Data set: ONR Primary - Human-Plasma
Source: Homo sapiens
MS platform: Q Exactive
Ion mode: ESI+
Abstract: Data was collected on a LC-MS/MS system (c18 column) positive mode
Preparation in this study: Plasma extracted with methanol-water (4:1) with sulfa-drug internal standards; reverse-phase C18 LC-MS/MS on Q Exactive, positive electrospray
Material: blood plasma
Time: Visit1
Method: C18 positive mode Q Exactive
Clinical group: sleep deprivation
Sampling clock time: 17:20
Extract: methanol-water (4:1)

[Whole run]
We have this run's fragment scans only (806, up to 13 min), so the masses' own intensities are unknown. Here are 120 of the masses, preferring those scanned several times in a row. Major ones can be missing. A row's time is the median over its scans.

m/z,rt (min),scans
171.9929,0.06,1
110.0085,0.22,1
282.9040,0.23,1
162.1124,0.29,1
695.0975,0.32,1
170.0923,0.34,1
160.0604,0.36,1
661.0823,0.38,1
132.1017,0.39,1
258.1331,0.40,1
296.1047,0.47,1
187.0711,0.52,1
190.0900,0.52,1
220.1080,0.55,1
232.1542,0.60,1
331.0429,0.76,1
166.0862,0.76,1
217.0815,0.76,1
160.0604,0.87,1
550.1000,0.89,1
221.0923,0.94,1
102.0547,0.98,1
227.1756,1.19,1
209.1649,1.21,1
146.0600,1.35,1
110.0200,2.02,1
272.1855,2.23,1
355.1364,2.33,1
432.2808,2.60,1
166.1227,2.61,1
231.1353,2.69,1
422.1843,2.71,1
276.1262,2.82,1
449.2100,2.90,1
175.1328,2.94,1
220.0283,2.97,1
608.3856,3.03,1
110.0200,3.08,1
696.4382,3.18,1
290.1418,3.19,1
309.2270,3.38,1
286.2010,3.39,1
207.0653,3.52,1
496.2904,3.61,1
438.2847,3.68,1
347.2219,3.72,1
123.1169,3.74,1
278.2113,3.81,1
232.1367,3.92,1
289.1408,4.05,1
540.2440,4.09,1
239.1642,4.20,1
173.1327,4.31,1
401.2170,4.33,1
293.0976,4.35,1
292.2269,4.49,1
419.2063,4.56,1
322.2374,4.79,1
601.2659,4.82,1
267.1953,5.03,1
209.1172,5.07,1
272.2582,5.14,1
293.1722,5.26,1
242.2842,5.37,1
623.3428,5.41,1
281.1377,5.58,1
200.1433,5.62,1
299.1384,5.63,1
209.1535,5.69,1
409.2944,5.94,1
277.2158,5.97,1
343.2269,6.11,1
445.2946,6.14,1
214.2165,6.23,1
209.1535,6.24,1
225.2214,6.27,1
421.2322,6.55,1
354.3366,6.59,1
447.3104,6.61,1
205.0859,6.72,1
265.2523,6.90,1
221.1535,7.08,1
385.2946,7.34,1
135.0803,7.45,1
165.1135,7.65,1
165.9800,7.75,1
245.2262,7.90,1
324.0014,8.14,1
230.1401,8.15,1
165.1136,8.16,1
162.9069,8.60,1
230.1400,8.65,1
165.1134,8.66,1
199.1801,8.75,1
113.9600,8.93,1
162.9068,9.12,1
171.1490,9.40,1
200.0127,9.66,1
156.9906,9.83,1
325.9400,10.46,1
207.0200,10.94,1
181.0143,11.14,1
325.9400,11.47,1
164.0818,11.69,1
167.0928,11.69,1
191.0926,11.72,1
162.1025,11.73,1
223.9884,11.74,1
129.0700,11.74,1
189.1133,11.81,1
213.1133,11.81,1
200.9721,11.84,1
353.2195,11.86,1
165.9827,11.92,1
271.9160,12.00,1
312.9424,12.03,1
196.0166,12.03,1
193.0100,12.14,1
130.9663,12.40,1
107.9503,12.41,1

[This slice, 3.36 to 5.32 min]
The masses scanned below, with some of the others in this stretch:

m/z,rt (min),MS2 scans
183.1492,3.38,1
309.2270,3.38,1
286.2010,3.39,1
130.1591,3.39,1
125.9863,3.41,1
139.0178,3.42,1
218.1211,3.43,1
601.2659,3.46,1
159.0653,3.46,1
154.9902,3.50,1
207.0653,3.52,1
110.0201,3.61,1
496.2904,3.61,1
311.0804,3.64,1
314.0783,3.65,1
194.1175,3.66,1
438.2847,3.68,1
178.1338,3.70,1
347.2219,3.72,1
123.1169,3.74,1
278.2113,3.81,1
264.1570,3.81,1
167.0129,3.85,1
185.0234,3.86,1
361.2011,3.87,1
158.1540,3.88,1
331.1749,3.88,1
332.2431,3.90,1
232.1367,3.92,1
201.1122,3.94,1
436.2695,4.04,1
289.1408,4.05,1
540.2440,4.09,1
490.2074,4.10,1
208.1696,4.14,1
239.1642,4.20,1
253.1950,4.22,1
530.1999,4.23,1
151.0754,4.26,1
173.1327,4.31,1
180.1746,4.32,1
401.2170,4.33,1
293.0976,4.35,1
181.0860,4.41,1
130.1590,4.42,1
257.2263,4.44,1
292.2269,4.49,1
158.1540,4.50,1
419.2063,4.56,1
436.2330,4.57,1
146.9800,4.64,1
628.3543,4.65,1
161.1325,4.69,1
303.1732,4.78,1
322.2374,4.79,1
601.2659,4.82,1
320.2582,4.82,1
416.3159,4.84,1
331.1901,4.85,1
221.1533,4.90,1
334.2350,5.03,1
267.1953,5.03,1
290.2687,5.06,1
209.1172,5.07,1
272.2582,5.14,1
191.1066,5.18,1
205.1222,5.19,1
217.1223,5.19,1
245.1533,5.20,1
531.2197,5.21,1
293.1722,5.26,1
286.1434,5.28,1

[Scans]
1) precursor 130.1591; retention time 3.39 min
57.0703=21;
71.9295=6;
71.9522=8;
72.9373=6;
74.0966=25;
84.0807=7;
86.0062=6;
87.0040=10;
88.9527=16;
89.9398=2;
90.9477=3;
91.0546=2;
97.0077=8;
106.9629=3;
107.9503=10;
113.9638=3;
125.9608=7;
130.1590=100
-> Composition C8H20N+; not identified further.

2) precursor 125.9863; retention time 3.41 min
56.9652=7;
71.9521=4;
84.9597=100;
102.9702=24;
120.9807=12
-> Reads as calcium adduct ion (CaC3H4NO2+).

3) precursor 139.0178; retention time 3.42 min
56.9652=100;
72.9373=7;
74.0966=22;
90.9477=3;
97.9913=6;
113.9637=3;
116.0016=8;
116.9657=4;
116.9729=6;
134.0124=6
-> Likely inorganic or metal-containing ion.

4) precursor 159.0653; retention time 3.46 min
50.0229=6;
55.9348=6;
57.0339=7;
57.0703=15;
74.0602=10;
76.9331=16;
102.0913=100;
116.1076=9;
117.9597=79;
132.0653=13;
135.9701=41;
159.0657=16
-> Best ion formula, uncertain: C7H11O4+. A better scan would help confirm this.

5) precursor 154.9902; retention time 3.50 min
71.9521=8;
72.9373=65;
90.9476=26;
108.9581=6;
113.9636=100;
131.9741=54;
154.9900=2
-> Likely inorganic or metal-containing ion.

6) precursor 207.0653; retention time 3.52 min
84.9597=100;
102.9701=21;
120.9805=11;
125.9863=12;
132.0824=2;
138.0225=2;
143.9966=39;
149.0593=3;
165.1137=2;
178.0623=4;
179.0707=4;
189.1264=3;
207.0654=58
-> Reads as calcium adduct ion (CaC5H15N2O4+).

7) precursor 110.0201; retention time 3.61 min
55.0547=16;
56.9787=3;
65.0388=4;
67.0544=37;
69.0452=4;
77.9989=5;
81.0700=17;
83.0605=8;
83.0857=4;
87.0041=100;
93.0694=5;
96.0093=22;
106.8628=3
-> Likely inorganic or metal-containing ion. A better scan would help confirm this.

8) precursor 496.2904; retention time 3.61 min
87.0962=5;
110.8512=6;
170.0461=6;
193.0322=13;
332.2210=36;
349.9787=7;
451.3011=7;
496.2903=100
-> Best ion formula, uncertain: C26H42NO8+.

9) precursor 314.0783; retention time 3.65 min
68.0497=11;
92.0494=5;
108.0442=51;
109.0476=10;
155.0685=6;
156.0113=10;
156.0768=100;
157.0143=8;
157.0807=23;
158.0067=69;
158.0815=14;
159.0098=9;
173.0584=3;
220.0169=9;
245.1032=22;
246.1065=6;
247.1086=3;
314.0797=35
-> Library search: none. Formula: undetermined. Small ions: 158.0815 C7H12NO3+, 156.0768 C6H10N3O2+, 108.0442 C6H6NO+, 68.0497 C4H6N+.

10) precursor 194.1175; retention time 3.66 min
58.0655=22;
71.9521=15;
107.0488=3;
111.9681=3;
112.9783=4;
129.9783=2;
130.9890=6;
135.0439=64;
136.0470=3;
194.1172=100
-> C11H16NO2+; most likely C11H16NO2 as [M]+. No structure assigned.
Structure candidates for C11H16NO2 [M]+, most likely first:
  (4-carboxyphenyl)methyl-trimethylazanium, C[N+](C)(C)Cc1ccc(C(=O)O)cc1 (0.48)
  (3-carboxyphenyl)methyl-trimethylazanium, C[N+](C)(C)Cc1cccc(C(=O)O)c1 (0.03)
  none of these (0.49)
Assigned peaks:
  194.1172 = C11H16NO2+ (precursor)
  135.0439 = C8H7O2+ loss of C3H9N
  107.0488 = C7H7O+ loss of C4H9NO
  58.0655 = C3H8N+

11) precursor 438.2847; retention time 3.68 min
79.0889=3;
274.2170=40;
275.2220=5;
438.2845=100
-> Best ion formula, uncertain: C24H40NO6+. A better scan would help confirm this.
Assigned peaks:
  438.2845 = C24H40NO6+ (precursor)
  274.2170 = C18H28NO+

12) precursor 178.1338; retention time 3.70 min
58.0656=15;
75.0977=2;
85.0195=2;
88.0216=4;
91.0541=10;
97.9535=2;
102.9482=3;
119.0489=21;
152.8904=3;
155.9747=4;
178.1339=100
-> Best ion formula, uncertain: C10H16N3+. This spectrum alone may not be enough to confirm it.

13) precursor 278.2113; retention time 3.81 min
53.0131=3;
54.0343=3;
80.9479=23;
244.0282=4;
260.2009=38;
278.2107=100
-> C17H28NO2+; most likely C17H27NO2 as [M+H]+. No structure assigned.
Structure candidates for C17H27NO2 [M+H]+, most likely first:
  CC1CC(O)C23CC4CN(C)CCC4C2C(=O)CC3C1 (0.10)
  CC1CC2CC(=O)C3CCCN4CCCCC23C4(O)C1 (0.05)
  none of these (0.85)
Assigned peaks:
  278.2107 = C17H28NO2+ (precursor)
  260.2009 = C17H26NO+ loss of H2O
  54.0343 = C3H4N+

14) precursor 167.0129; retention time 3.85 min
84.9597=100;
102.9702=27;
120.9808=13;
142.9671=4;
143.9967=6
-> Likely inorganic or metal-containing ion.

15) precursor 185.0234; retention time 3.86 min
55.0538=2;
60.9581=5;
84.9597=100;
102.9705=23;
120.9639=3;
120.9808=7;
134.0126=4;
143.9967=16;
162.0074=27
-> Reads as calcium adduct ion (CaC5H9N2O3+).

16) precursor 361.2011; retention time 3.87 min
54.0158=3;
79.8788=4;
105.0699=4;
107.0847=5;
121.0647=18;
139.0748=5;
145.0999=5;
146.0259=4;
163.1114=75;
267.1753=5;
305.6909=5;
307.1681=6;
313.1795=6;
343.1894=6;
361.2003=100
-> Tentatively Cortisone, CC12CCC(=O)C=C1CCC1C2C(=O)CC2(C)C1CCC2(O)C(=O)CO (C21H28O5, [M+H]+). Class: Steroids and steroid derivatives.
Structure candidates for C21H28O5 [M+H]+, most likely first:
  Cortisone, CC12CCC(=O)C=C1CCC1C2C(=O)CC2(C)C1CCC2(O)C(=O)CO (0.65)
  none of these (0.35)
Assigned peaks:
  361.2003 = C21H29O5+ (precursor)
  343.1894 = C21H27O4+ loss of H2O
  313.1795 = C20H25O3+ loss of CH4O2
  307.1681 = C21H23O2+ loss of 3 H2O
  163.1114 = C11H15O+
  139.0748 = C8H11O2+
  121.0647 = C8H9O+
  107.0847 = C8H11+
  105.0699 = C8H9+

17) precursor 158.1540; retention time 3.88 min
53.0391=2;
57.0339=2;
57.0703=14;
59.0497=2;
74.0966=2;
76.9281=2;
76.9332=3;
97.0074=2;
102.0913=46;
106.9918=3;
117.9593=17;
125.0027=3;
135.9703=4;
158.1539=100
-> C9H20NO+; most likely C9H19NO as [M+H]+. No structure assigned.
Assigned peaks:
  158.1539 = C9H20NO+ (precursor)
  102.0913 = C5H12NO+ loss of C4H8
  74.0966 = C4H12N+ loss of C5H8O
  57.0703 = C4H9+
  57.0339 = C3H5O+

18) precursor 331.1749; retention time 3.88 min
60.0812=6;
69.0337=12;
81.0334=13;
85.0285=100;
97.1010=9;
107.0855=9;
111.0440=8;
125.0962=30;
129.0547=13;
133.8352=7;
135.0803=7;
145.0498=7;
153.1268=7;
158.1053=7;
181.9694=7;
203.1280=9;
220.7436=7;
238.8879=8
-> Best ion formula, uncertain: C16H27O7+. A better scan would help confirm this.
Structure candidates for C16H26O7 [M+H]+, most likely first:
  COC(=O)CCCCCCCC(=O)OC1COC2C(O)COC12 (in silico) (0.12)
  none of these (0.88)
Assigned peaks:
  203.1280 = C10H19O4+
  153.1268 = C10H17O+
  145.0498 = C6H9O4+
  135.0803 = C9H11O+
  129.0547 = C6H9O3+
  125.0962 = C8H13O+
  111.0440 = C6H7O2+
  107.0855 = C8H11+
  97.1010 = C7H13+
  85.0285 = C4H5O2+
  81.0334 = C5H5O+
  69.0337 = C4H5O+

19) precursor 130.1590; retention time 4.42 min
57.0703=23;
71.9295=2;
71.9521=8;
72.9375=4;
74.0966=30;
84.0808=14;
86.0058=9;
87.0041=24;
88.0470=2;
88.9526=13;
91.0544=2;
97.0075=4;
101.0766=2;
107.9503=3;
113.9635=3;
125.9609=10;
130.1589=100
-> Composition C8H20N+; not identified further.

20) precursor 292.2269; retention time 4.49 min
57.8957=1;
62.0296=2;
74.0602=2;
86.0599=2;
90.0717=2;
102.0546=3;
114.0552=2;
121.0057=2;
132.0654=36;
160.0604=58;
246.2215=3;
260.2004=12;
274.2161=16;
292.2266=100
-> Best ion formula, uncertain: C18H30NO2+.

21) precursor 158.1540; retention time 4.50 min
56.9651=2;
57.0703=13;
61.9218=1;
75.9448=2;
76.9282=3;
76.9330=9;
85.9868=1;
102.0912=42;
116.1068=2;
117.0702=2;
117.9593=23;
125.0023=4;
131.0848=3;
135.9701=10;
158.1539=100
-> C9H20NO+; most likely C9H19NO as [M+H]+. No structure assigned.
Assigned peaks:
  158.1539 = C9H20NO+ (precursor)
  116.1068 = C6H14NO+ loss of C3H6
  102.0912 = C5H12NO+ loss of C4H8
  57.0703 = C4H9+

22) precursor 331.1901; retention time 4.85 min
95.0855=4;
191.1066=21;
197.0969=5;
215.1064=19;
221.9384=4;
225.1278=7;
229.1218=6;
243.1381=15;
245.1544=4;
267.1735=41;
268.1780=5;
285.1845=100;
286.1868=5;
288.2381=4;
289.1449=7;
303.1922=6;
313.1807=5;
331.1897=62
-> [M+H]+, C20H26O4, CC(C)c1cc2c(c(O)c1O)C13CCCC(C)(C)C1CC2OC3=O, carnosol [level 2]. Compound class: Lipids and lipid-like molecules / Prenol lipids.
Assigned peaks:
  331.1897 = C20H27O4+ (precursor)
  313.1807 = C20H25O3+ loss of H2O
  285.1845 = C19H25O2+ loss of CH2O2
  267.1735 = C19H23O+ loss of CH2O2 + H2O
  245.1544 = C16H21O2+ loss of C4H6O2
  243.1381 = C16H19O2+ loss of C4H8O2
  229.1218 = C15H17O2+
  225.1278 = C16H17O+
  215.1064 = C14H15O2+
  197.0969 = C14H13O+
  191.1066 = C12H15O2+

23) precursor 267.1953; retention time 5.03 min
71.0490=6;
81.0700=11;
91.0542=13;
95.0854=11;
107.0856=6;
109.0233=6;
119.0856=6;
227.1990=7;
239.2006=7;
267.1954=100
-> Composition C16H27O3+; not identified further.
Structure candidates for C16H26O3 [M+H]+, most likely first:
  CC1CCC2C(C)COC3CC4(C)CCC1C32OO4 (0.39)
  CC1CCC2C(C)COC3OC4(C)CCC1C32CO4 (0.06)
  CC(CO)C1CCC(C)C2CCC3(C)C=CC12OO3 (0.05)
  CC1CCC2OC3(C)CCC4C(C)CCC1C24OO3 (0.04)
  none of these (0.46)
Assigned peaks:
  267.1954 = C16H27O3+ (precursor)
  239.2006 = C15H27O2+ loss of CO
  119.0856 = C9H11+
  107.0856 = C8H11+
  95.0854 = C7H11+
  91.0542 = C7H7+
  81.0700 = C6H9+
  71.0490 = C4H7O+

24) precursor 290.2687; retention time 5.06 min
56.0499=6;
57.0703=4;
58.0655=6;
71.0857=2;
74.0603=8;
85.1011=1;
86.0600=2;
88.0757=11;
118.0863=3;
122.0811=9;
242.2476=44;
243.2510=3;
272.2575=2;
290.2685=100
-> Composition C16H36NO3+; not identified further. Class: Organonitrogen compounds.
Assigned peaks:
  290.2685 = C16H36NO3+ (precursor)
  272.2575 = C16H34NO2+ loss of H2O
  242.2476 = C15H32NO+ loss of CH4O2
  122.0811 = C4H12NO3+
  118.0863 = C5H12NO2+
  88.0757 = C4H10NO+
  86.0600 = C4H8NO+
  74.0603 = C3H8NO+
  71.0857 = C5H11+
  58.0655 = C3H8N+
  57.0703 = C4H9+
  56.0499 = C3H6N+

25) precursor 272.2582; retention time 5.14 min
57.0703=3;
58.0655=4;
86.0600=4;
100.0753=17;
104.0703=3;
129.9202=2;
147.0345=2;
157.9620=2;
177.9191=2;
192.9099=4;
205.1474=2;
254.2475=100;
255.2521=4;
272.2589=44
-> C16H34NO2+; most likely C16H33NO2 as [M+H]+. No structure assigned.
Structure candidates for C16H33NO2 [M+H]+, most likely first:
  CCCCCCCCCCCCN1CCOC(O)C1 (in silico) (0.11)
  none of these (0.89)
Assigned peaks:
  272.2589 = C16H34NO2+ (precursor)
  254.2475 = C16H32NO+ loss of H2O
  100.0753 = C5H10NO+

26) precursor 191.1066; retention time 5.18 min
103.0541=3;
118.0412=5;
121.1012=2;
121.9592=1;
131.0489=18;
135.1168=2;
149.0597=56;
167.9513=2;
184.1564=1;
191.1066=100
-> Composition C12H15O2+; not identified further.
Assigned peaks:
  191.1066 = C12H15O2+ (precursor)
  149.0597 = C9H9O2+ loss of C3H6
  131.0489 = C9H7O+ loss of C3H8O
  103.0541 = C8H7+ loss of C4H8O2

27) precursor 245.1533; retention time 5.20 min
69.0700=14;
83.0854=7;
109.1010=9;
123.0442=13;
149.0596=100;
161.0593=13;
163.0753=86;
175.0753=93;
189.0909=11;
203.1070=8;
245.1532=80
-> Composition C16H21O2+; not identified further.
Assigned peaks:
  245.1532 = C16H21O2+ (precursor)
  203.1070 = C13H15O2+ loss of C3H6
  189.0909 = C12H13O2+ loss of C4H8
  175.0753 = C11H11O2+ loss of C5H10
  163.0753 = C10H11O2+ loss of C6H10
  161.0593 = C10H9O2+ loss of C6H12
  149.0596 = C9H9O2+ loss of C7H12
  123.0442 = C7H7O2+
  109.1010 = C8H13+
  83.0854 = C6H11+
  69.0700 = C5H9+

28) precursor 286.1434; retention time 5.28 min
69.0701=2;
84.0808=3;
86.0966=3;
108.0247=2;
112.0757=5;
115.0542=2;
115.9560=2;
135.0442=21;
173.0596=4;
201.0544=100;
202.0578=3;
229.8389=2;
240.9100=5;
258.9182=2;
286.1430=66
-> Neutral formula C17H19NO3 ([M+H]+); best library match Piperine, SMILES O=C(C=CC=Cc1ccc2c(c1)OCO2)N1CCCCC1. Belongs to Alkaloids and derivatives.
Assigned peaks:
  286.1430 = C17H20NO3+ (precursor)
  201.0544 = C12H9O3+ from *C(=O)C=CC=Cc1ccc2c(c1)OCO2
  173.0596 = C11H9O2+ from *C=CC=Cc1ccc2c(c1)OCO2
  135.0442 = C8H7O2+
  115.0542 = C9H7+
  112.0757 = C6H10NO+ from *C(=O)N1CCCCC1
  86.0966 = C5H12N+ from *N1CCCCC1
  84.0808 = C5H10N+ tetrahydropyridinium (piperidine type)
  69.0701 = C5H9+

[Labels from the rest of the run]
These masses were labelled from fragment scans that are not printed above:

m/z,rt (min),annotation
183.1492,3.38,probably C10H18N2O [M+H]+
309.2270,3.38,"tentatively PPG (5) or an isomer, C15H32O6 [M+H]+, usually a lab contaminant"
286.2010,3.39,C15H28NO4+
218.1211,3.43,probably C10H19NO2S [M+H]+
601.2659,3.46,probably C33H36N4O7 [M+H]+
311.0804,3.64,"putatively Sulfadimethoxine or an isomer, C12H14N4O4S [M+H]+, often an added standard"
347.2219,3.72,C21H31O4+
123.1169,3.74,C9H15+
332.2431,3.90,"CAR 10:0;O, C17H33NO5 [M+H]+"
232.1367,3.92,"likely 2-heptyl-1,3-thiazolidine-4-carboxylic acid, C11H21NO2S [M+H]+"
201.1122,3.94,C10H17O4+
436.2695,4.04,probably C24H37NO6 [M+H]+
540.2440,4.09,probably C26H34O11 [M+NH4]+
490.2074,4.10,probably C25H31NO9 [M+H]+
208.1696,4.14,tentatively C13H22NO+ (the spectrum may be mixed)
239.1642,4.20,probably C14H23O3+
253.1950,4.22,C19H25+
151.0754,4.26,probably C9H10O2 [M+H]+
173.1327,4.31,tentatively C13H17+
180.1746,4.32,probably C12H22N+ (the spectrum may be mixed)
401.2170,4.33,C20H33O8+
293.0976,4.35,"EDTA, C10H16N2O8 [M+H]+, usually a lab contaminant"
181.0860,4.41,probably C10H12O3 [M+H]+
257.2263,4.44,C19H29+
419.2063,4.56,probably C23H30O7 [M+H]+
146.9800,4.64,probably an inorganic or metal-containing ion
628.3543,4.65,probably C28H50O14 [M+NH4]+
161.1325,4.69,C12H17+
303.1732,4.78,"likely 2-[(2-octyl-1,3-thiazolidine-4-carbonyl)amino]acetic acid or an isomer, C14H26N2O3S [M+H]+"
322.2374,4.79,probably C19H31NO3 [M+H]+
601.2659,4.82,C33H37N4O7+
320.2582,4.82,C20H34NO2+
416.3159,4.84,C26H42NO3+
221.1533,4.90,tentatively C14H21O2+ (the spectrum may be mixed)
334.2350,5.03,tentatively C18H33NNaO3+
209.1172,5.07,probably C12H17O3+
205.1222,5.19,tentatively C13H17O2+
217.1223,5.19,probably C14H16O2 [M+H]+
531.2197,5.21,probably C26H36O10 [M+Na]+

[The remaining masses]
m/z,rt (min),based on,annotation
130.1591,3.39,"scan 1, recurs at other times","probably C8H20N+ (perhaps background, or a peak's tail)"
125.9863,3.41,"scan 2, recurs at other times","probably a calcium adduct ion (perhaps background, or a peak's tail)"
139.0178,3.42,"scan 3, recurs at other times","probably an inorganic or metal-containing ion (perhaps background, or a peak's tail)"
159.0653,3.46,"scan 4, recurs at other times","tentatively C7H11O4+ (perhaps background, or a peak's tail)"
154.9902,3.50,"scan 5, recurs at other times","probably an inorganic or metal-containing ion (perhaps background, or a peak's tail)"
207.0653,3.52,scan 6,probably a calcium adduct ion
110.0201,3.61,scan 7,probably an inorganic or metal-containing ion
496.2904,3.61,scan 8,tentatively C26H42NO8+
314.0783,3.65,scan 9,not assigned
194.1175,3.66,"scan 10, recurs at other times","probably C11H16NO2 [M]+ (perhaps background, or a peak's tail)"
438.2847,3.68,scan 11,tentatively C24H40NO6+
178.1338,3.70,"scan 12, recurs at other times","tentatively C10H16N3+ (perhaps background, or a peak's tail)"
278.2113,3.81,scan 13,probably C17H27NO2 [M+H]+
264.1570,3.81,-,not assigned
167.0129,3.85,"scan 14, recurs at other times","probably an inorganic or metal-containing ion (perhaps background, or a peak's tail)"
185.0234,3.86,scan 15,probably a calcium adduct ion
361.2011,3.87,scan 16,"tentatively Cortisone, C21H28O5 [M+H]+"
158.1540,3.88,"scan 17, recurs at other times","probably C9H19NO [M+H]+ (perhaps background, or a peak's tail)"
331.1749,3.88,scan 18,tentatively C16H27O7+
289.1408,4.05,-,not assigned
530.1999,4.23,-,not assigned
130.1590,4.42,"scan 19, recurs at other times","probably C8H20N+ (perhaps background, or a peak's tail)"
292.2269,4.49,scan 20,tentatively C18H30NO2+
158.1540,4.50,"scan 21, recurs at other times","probably C9H19NO [M+H]+ (perhaps background, or a peak's tail)"
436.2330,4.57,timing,probably [M+NH4]+ of the molecule that gives 419.2063 (C23H30O7)
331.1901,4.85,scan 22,"putatively carnosol, C20H26O4 [M+H]+"
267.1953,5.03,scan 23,C16H27O3+
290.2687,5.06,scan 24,C16H36NO3+
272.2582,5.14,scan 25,probably C16H33NO2 [M+H]+
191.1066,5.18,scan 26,C12H15O2+
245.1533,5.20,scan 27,C16H21O2+
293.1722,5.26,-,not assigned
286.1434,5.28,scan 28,"putatively Piperine, C17H19NO3 [M+H]+"

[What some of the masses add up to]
- At 4.56 min, 2 masses probably come from one molecule, C23H30O7: 419.2063 [M+H]+ and 436.2330 [M+NH4]+.